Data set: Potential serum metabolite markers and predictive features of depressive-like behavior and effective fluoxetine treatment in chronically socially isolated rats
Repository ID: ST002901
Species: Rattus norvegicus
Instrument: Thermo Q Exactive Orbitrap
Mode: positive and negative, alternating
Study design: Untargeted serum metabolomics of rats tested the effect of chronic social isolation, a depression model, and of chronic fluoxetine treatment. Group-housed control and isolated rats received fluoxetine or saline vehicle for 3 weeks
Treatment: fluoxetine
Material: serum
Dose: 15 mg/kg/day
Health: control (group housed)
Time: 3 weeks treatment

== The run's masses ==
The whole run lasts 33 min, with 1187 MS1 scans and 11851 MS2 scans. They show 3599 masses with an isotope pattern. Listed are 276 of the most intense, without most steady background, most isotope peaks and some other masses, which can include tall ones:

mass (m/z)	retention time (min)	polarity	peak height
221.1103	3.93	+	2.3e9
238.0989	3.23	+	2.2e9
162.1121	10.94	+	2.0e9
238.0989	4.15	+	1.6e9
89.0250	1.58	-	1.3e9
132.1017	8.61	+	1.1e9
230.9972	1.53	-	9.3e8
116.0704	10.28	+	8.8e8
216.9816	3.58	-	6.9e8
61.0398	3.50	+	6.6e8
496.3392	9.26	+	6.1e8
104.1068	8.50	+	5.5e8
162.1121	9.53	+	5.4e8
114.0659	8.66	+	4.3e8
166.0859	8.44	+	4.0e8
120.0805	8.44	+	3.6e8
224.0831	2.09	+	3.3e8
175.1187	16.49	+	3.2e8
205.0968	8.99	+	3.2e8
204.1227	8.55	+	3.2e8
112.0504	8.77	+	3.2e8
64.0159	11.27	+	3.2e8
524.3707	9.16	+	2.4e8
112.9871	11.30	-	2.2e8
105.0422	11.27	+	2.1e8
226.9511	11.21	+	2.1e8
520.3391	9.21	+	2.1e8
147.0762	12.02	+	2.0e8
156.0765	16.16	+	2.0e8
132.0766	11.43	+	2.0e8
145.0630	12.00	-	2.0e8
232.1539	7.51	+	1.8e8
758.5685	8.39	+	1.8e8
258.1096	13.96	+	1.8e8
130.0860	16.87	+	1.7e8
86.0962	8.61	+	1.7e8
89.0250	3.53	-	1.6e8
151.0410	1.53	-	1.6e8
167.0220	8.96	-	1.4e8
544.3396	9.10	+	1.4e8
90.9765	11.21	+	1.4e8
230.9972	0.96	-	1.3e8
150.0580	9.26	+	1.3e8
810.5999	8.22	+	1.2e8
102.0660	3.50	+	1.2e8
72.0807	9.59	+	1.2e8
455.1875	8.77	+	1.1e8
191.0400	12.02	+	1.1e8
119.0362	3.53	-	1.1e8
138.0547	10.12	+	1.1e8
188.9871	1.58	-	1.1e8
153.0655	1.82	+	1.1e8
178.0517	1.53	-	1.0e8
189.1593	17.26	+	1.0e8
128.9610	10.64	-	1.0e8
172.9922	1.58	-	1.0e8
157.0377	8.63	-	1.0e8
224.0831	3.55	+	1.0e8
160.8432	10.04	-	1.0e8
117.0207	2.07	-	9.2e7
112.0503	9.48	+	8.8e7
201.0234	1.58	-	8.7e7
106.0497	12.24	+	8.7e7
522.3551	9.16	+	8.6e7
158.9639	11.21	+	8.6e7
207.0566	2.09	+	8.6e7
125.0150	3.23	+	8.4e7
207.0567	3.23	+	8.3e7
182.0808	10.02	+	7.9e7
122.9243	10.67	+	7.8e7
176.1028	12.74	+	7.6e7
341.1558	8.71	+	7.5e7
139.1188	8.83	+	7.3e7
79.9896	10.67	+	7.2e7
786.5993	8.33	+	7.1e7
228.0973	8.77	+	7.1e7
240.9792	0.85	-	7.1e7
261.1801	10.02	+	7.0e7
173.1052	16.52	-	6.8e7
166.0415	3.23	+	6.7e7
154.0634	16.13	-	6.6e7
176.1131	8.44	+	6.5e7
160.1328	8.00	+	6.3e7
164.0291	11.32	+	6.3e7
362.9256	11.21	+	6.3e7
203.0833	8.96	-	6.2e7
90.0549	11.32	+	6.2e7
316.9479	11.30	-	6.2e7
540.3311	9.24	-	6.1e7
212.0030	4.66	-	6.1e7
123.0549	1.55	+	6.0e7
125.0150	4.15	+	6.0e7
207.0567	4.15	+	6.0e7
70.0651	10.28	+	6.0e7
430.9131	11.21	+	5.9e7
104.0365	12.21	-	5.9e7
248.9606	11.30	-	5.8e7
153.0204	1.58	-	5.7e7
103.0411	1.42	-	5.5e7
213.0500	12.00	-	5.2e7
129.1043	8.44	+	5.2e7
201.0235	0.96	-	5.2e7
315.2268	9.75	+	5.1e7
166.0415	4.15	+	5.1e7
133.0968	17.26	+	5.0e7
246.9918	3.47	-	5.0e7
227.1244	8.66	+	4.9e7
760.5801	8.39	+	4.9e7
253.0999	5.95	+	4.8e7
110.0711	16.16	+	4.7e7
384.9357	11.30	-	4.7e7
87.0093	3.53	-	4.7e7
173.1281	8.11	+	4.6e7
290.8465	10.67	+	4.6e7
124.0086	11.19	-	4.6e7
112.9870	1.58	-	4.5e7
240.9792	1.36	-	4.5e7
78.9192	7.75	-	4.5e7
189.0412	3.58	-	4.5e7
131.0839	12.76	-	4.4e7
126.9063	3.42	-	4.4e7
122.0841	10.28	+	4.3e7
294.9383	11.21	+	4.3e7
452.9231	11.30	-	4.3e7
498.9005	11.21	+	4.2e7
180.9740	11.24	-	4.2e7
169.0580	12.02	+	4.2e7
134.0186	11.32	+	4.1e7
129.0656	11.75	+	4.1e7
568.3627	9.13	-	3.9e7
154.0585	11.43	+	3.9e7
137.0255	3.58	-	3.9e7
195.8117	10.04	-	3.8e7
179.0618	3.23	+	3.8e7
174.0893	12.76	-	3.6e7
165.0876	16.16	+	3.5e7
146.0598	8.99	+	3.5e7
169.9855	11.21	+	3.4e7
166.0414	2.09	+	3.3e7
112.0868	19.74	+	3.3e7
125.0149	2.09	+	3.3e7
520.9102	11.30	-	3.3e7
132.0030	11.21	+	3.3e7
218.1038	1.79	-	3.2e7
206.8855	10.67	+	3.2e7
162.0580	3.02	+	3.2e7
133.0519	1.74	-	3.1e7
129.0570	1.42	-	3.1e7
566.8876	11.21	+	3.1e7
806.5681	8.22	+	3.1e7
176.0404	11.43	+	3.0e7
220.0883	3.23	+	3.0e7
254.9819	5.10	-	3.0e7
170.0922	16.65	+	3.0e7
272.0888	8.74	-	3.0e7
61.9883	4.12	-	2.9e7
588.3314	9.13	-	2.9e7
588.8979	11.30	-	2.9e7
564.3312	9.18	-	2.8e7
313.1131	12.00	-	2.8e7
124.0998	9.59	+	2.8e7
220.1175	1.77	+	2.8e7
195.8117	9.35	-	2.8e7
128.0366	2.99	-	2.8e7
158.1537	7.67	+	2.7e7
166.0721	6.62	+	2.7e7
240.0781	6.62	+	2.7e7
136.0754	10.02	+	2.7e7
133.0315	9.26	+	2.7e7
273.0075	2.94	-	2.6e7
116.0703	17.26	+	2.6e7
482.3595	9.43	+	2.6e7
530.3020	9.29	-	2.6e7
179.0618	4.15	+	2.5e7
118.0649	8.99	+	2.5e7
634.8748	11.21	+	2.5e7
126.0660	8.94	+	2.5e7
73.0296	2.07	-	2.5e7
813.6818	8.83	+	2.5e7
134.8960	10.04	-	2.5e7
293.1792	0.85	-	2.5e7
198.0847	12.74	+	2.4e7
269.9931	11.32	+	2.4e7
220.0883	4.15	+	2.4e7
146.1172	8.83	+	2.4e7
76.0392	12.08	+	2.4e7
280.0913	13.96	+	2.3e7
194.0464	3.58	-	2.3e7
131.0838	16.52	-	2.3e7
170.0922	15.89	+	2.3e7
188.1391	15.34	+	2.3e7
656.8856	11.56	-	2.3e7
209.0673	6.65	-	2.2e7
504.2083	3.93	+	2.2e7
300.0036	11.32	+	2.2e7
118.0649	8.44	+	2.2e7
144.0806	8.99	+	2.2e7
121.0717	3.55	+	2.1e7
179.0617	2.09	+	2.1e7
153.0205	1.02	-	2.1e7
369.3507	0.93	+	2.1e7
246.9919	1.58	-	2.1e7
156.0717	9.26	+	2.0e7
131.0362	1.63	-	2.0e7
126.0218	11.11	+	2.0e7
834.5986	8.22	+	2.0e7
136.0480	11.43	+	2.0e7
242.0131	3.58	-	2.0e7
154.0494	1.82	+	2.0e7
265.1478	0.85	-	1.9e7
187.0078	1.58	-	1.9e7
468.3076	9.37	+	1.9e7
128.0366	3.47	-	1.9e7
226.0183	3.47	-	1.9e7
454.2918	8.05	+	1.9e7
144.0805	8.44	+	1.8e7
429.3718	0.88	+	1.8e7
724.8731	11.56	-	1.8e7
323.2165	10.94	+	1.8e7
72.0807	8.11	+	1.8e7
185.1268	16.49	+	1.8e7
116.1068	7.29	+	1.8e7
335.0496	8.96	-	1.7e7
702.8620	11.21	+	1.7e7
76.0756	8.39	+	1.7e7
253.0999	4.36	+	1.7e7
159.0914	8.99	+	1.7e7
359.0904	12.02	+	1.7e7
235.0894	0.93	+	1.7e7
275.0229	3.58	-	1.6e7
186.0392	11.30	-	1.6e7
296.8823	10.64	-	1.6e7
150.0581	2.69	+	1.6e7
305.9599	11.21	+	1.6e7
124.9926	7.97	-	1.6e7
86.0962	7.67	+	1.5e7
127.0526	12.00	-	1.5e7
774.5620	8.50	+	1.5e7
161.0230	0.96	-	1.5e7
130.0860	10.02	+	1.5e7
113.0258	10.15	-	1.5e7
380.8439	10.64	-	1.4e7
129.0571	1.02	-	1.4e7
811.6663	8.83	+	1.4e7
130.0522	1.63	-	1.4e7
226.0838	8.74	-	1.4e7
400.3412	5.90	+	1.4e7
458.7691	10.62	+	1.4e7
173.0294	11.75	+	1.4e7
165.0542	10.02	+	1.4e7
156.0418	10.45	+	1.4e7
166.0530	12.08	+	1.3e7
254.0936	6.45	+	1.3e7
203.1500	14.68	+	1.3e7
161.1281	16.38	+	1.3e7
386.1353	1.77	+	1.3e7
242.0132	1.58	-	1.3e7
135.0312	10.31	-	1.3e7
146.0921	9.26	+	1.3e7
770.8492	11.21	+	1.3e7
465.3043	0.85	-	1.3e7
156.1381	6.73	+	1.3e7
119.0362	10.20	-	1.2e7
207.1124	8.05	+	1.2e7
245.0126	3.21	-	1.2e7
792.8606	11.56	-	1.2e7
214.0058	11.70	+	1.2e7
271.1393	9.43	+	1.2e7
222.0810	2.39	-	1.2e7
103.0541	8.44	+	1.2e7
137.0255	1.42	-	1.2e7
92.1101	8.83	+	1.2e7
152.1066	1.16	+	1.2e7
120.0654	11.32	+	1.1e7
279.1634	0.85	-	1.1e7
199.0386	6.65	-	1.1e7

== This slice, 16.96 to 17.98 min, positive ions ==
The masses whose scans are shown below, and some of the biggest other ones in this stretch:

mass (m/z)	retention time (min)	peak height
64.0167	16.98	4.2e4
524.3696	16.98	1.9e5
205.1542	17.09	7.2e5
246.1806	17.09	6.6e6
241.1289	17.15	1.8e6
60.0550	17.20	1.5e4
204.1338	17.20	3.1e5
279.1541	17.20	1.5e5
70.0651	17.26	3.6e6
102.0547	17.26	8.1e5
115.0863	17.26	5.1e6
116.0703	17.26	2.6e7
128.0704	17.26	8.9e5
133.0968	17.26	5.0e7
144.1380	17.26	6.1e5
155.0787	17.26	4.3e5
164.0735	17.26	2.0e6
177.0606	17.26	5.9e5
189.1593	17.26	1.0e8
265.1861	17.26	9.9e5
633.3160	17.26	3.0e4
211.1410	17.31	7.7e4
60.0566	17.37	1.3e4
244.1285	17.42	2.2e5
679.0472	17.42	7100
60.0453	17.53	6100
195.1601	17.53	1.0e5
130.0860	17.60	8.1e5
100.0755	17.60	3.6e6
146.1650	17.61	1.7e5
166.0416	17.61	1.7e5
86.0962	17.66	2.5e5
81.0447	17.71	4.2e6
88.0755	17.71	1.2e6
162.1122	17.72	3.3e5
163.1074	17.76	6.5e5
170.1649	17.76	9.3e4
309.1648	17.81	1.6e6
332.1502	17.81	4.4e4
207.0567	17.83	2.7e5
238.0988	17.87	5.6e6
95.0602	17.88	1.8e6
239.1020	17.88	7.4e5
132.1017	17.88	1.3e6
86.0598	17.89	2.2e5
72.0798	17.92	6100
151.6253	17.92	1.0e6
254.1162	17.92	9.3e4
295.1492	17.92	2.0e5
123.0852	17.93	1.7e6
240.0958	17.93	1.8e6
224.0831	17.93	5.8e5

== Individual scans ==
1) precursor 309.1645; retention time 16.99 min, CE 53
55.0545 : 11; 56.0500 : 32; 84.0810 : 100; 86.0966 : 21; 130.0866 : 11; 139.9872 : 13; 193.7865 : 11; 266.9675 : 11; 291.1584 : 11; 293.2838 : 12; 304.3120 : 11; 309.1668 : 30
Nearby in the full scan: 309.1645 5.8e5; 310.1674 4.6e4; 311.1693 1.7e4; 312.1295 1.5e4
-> The ion is C12H25N2O7+. This scan alone may not settle the call. (p = 0.92).
Annotated peaks: 55.0545 C4H7+; 56.0500 C3H6N+; 84.0810 C5H10N+; 86.0966 C5H12N+; 130.0866 C6H12NO2+; 309.1668 C12H25N2O7+ (precursor)

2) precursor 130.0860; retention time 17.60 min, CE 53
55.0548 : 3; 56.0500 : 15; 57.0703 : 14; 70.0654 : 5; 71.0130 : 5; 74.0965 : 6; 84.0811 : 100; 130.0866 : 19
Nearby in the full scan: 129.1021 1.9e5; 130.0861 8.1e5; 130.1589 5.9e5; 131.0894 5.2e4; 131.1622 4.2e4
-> Likely formula C6H11NO2 ([M+H]+, ion C6H12NO2+). (p = 0.99). Likely class: Carboxylic acids and derivatives.
Annotated peaks: 56.0500 C3H6N+ (loss of C3H6O2); 57.0703 C4H9+ (loss of C2H3NO2); 70.0654 C4H8N+ (loss of C2H4O2); 71.0130 C3H3O2+ (loss of C3H9N); 74.0965 C4H12N+ (loss of C2O2); 84.0811 C5H10N+ (loss of CH2O2); 130.0866 C6H12NO2+ (precursor)
Chance of each structure for C6H11NO2 [M+H]+: Pipecolic acid, O=C(O)C1CCCCN1 17%; 2-iminohexanoic acid, CCCCC(=N)C(=O)O 4%; other 79%

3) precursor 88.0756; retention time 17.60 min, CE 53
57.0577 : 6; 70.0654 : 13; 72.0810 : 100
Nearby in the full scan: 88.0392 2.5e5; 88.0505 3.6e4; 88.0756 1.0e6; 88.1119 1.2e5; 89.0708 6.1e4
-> Likely formula C4H9NO ([M+H]+, ion C4H10NO+).

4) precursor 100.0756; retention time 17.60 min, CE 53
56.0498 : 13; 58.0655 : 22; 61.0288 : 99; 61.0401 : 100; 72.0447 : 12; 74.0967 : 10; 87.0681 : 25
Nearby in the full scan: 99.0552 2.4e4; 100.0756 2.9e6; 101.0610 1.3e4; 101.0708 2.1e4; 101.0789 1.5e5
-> The ion is C5H10NO+. Some main peaks are unassigned, so the spectrum may be mixed.

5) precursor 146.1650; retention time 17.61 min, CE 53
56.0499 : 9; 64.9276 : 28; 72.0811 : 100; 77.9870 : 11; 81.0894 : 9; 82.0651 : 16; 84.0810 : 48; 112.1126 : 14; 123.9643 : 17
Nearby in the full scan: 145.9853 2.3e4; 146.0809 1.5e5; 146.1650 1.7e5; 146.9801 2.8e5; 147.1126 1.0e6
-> The ion is C7H20N3+. This scan alone may not settle the call. Some main peaks are unassigned, so the spectrum may be mixed. The spectrum may be mixed.

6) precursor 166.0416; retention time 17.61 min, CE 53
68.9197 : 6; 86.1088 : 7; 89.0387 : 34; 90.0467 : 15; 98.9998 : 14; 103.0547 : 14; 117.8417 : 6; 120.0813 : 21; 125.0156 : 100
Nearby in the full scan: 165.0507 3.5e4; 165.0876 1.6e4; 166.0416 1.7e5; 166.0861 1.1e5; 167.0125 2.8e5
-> The ion is C9H9ClN+. (p = 0.99). Likely class: Benzene and substituted derivatives.
Annotated peaks: 89.0387 C7H5+ (loss of C2H4ClN); 90.0467 C7H6+•; 98.9998 C5H4Cl+ (loss of C4H5N); 103.0547 C8H7+ (loss of CH2ClN); 125.0156 C7H6Cl+ (loss of C2H3N)

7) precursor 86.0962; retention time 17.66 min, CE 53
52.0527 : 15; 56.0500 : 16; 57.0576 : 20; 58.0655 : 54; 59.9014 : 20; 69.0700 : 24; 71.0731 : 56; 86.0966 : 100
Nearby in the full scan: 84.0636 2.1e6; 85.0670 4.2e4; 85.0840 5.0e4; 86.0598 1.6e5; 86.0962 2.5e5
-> The ion is C5H12N+. (p = 1.00).
Annotated peaks: 56.0500 C3H6N+ (loss of C2H6); 58.0655 C3H8N+ (loss of C2H4); 69.0700 C5H9+ (loss of NH3); 86.0966 C5H12N+ (precursor)

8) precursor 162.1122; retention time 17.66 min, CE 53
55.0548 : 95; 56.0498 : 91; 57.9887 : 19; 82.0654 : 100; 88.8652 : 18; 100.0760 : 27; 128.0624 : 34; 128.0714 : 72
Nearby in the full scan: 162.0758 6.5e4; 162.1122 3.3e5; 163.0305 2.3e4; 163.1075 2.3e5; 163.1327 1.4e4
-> The ion is C7H16NO3+. (p = 1.00).
Annotated peaks: 55.0548 C4H7+; 56.0498 C3H6N+; 82.0654 C5H8N+; 100.0760 C5H10NO+ (loss of C2H6O2); 128.0714 C6H10NO2+

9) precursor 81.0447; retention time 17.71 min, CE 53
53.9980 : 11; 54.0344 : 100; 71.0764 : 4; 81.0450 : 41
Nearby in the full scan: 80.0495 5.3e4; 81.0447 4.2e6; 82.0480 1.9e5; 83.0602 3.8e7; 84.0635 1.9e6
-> The ion is C4H5N2+. (p = 0.99).
Annotated peaks: 54.0344 C3H4N+ (loss of HCN); 81.0450 C4H5N2+ (precursor)
Chance of each structure for C4H4N2 [M+H]+: Pyrimidine, c1cncnc1 8%; Pyrazine, c1cnccn1 8%; other 84%

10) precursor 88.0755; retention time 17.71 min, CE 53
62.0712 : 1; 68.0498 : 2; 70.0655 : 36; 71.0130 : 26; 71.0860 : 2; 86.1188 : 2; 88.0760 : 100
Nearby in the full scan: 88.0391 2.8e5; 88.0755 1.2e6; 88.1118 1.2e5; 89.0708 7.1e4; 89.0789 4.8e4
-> Likely formula C4H9NO ([M+H]+, ion C4H10NO+). (p = 0.93).
Annotated peaks: 70.0655 C4H8N+ (loss of H2O); 88.0760 C4H10NO+ (precursor)
Chance of each structure for C4H9NO [M+H]+: 2-(1-Aziridinyl)ethanol, OCCN1CC1 17%; pyrrolidin-3-ol, OC1CCNC1 6%; Morpholine, C1COCCN1 6%; 3-aminobutan-2-one, CC(=O)C(C)N 4%; other 67%

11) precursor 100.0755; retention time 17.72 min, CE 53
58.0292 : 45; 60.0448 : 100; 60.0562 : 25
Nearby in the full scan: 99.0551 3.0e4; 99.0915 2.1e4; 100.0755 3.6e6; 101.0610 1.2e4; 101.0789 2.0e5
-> The ion is C5H10NO+. (p = 1.00).
Annotated peaks: 58.0292 C2H4NO+ (loss of C3H6); 60.0448 C2H6NO+ (loss of C3H4)

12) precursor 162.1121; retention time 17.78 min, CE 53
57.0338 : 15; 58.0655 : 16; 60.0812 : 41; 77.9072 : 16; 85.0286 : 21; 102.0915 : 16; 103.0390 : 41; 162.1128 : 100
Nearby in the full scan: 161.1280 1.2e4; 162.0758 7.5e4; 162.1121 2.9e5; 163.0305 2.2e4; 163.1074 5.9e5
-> The ion is C7H16NO3+. (p = 1.00). Likely class: Organonitrogen compounds.
Annotated peaks: 57.0338 C3H5O+; 58.0655 C3H8N+; 60.0812 C3H10N+; 85.0286 C4H5O2+; 102.0915 C5H12NO+ (loss of C2H4O2); 103.0390 C4H7O3+ (loss of C3H9N); 162.1128 C7H16NO3+ (precursor)

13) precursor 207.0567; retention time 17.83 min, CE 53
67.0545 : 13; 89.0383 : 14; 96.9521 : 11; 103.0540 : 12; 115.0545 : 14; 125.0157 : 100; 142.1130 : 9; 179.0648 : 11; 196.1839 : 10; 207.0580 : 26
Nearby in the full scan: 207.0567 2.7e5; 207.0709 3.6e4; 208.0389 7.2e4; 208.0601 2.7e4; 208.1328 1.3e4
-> The ion is C12H12ClO+. (p = 0.96).
Annotated peaks: 67.0545 C5H7+; 89.0383 C7H5+; 103.0540 C8H7+; 115.0545 C9H7+ (loss of C3H5ClO); 125.0157 C7H6Cl+ (loss of C5H6O); 207.0580 C12H12ClO+ (precursor)

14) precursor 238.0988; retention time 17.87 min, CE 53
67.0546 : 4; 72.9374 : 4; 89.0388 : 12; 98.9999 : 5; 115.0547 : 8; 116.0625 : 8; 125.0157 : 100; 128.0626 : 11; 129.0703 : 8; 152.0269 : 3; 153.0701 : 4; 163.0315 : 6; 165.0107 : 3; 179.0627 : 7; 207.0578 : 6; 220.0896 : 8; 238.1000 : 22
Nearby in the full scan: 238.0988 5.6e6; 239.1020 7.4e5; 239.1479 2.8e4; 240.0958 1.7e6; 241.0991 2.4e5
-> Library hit: Ketamine; C13H16ClNO; [M+H]+; C1CCCC(=O)C1(NC)c1ccccc1Cl. Class: Benzene and substituted derivatives.
Annotated peaks: 67.0546 C5H7+; 89.0388 C7H5+; 98.9999 C5H4Cl+; 115.0547 C9H7+; 125.0157 C7H6Cl+ chlorobenzyl; 128.0626 C10H8+•; 129.0703 C10H9+; 152.0269 C8H7ClN+ (loss of C5H10O); 163.0315 C10H8Cl+ (loss of C3H9NO); 165.0107 C9H6ClO+ (loss of C4H11N); 238.1000 C13H17ClNO+ (precursor)

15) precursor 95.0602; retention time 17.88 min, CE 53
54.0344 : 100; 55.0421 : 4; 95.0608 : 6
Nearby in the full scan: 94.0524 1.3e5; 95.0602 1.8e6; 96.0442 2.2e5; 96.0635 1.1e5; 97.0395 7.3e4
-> The ion is C5H7N2+. (p = 0.97).
Annotated peaks: 54.0344 C3H4N+ (loss of C2H3N); 95.0608 C5H7N2+ (precursor)

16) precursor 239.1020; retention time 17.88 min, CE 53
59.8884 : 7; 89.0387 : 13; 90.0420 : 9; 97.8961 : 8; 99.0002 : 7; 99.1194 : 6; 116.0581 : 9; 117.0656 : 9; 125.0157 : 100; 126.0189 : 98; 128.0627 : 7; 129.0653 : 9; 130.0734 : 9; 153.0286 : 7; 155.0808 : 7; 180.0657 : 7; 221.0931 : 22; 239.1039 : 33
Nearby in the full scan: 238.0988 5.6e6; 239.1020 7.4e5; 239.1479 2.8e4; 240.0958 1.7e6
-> The ion is C13H17ClNO+. What was isolated is the M+1 isotope of that ion.

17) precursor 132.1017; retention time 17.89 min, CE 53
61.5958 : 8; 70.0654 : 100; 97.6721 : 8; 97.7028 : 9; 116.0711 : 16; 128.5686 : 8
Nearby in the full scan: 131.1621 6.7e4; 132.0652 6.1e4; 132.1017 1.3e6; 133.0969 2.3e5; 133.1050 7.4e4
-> Likely formula C6H13NO2 ([M+H]+, ion C6H14NO2+). (p = 0.98).
Annotated peaks: 70.0654 C4H8N+ (loss of C2H6O2); 116.0711 C5H10NO2+ (loss of CH4)
Chance of each structure for C6H13NO2 [M+H]+: Leucine, CC(C)CC(N)C(=O)O 17%; other 83%

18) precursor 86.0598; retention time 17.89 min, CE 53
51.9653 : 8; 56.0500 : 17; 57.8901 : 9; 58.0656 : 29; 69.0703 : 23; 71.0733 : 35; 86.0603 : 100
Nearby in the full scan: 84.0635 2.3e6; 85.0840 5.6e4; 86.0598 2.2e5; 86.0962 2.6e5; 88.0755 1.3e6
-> Likely formula C4H7NO ([M+H]+, ion C4H8NO+). The spectrum may be mixed.

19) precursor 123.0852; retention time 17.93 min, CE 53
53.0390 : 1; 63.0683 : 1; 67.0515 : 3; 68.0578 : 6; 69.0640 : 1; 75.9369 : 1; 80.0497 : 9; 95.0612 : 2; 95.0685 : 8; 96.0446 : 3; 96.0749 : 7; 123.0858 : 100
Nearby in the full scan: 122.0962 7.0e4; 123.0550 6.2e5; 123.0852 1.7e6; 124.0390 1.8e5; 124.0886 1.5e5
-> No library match. No confident formula. Neutral losses: HCN to 96.0749.

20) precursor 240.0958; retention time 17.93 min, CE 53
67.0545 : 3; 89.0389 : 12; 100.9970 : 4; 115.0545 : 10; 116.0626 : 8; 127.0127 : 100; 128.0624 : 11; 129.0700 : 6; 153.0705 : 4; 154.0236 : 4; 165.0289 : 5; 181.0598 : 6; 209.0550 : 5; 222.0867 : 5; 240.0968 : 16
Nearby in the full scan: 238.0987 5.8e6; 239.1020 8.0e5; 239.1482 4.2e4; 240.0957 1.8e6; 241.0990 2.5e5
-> The ion is C13H17ClNO+. What was isolated is the M+2 isotope of that ion.

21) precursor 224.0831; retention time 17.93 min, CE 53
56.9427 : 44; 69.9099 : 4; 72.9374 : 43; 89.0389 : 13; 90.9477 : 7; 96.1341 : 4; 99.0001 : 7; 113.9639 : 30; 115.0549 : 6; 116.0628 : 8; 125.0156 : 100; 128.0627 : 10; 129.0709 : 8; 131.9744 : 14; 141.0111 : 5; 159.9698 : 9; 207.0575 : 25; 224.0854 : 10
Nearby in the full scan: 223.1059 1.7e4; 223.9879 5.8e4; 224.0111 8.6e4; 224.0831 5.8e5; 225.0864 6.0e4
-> The ion is C12H15ClNO+. (p = 1.00). Likely class: Benzene and substituted derivatives.
Annotated peaks: 89.0389 C7H5+; 99.0001 C5H4Cl+; 115.0549 C9H7+; 125.0156 C7H6Cl+ (loss of C5H9NO); 128.0627 C10H8+•; 129.0709 C10H9+ (loss of C2H6ClNO); 141.0111 C7H6ClO+ (loss of C5H9N); 207.0575 C12H12ClO+ (loss of NH3); 224.0854 C12H15ClNO+ (precursor)

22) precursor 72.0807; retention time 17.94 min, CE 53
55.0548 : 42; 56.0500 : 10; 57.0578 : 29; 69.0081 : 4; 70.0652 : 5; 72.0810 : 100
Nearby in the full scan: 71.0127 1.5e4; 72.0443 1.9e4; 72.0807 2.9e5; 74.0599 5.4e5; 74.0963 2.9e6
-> The ion is C4H10N+. (p = 1.00).
Annotated peaks: 55.0548 C4H7+ (loss of NH3); 56.0500 C3H6N+ (loss of CH4); 72.0810 C4H10N+ (precursor)

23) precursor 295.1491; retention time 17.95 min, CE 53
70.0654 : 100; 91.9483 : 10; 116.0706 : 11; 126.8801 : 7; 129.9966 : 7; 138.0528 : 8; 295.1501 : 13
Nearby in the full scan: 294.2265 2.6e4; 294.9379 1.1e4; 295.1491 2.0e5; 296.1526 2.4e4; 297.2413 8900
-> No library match. Tentative formulas, best first: C11H23N2O7+, score 0.23.

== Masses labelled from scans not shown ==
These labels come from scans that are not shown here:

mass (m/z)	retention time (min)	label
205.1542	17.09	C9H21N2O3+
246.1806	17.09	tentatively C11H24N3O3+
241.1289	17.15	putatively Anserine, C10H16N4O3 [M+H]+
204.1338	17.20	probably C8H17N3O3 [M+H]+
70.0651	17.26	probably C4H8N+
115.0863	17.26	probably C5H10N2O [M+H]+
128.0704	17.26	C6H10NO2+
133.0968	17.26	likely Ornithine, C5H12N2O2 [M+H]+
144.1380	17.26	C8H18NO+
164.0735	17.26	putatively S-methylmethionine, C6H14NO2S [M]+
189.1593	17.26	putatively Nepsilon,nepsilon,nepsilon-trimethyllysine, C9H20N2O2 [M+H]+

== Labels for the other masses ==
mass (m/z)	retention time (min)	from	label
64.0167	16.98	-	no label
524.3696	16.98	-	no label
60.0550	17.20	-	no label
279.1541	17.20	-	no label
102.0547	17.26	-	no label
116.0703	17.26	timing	probably [M+H-NH3]+ of the molecule that gives 133.0968 (likely Ornithine)
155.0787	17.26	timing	probably [M+Na]+ of the molecule that gives 133.0968 (likely Ornithine)
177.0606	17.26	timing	probably [M+2Na-H]+ of the molecule that gives 133.0968 (likely Ornithine)
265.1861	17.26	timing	probably [2M+H]+ of the molecule that gives 133.0968 (likely Ornithine)
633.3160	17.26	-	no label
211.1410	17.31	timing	probably [M+Na]+ of the molecule that gives 189.1593 (putatively Nepsilon,nepsilon,nepsilon-trimethyllysine)
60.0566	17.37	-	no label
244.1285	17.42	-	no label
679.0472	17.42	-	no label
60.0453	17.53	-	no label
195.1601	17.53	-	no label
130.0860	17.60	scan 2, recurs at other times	probably C6H11NO2 [M+H]+ (perhaps background, or a peak's tail)
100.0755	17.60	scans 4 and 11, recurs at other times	probably C5H10NO+ (the spectrum may be mixed) (perhaps background, or a peak's tail)
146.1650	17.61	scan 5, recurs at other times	probably C7H20N3+ (the spectrum may be mixed) (perhaps background, or a peak's tail)
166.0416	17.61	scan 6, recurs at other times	C9H9ClN+ (perhaps background, or a peak's tail)
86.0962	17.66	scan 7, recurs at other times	C5H12N+ (perhaps background, or a peak's tail)
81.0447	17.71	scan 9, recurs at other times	C4H5N2+ (perhaps background, or a peak's tail)
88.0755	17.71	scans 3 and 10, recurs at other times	probably C4H9NO [M+H]+ (perhaps background, or a peak's tail)
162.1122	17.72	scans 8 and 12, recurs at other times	C7H16NO3+ (perhaps background, or a peak's tail)
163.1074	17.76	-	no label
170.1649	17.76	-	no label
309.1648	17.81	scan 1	probably C12H25N2O7+
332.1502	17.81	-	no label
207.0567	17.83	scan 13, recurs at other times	C12H12ClO+ (perhaps background, or a peak's tail)
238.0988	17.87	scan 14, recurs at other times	putatively Ketamine, C13H16ClNO [M+H]+ (perhaps background, or a peak's tail)
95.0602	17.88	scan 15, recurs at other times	C5H7N2+ (perhaps background, or a peak's tail)
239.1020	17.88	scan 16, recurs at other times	perhaps an isotope peak of C13H17ClNO+ (perhaps background, or a peak's tail)
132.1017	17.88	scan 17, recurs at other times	probably C6H13NO2 [M+H]+ (perhaps background, or a peak's tail)
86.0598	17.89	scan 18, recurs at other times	probably C4H7NO [M+H]+ (the spectrum may be mixed) (perhaps background, or a peak's tail)
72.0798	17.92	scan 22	C4H10N+
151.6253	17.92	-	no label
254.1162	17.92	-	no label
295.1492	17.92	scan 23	no label
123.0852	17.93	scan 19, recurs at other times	no label (perhaps background, or a peak's tail)
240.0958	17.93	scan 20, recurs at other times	perhaps an isotope peak of C13H17ClNO+ (perhaps background, or a peak's tail)
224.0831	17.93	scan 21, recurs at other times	C12H15ClNO+ (perhaps background, or a peak's tail)

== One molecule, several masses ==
- At 17.26 min, 2 masses probably come from one molecule, putatively Nepsilon,nepsilon,nepsilon-trimethyllysine (C9H20N2O2): 189.1593 [M+H]+ and 211.1410 [M+Na]+.
- At 17.26 min, 5 masses probably come from one molecule, likely Ornithine (C5H12N2O2): 133.0968 [M+H]+, 155.0787 [M+Na]+, 177.0606 [M+2Na-H]+, 265.1861 [2M+H]+ and 116.0703 [M+H-NH3]+.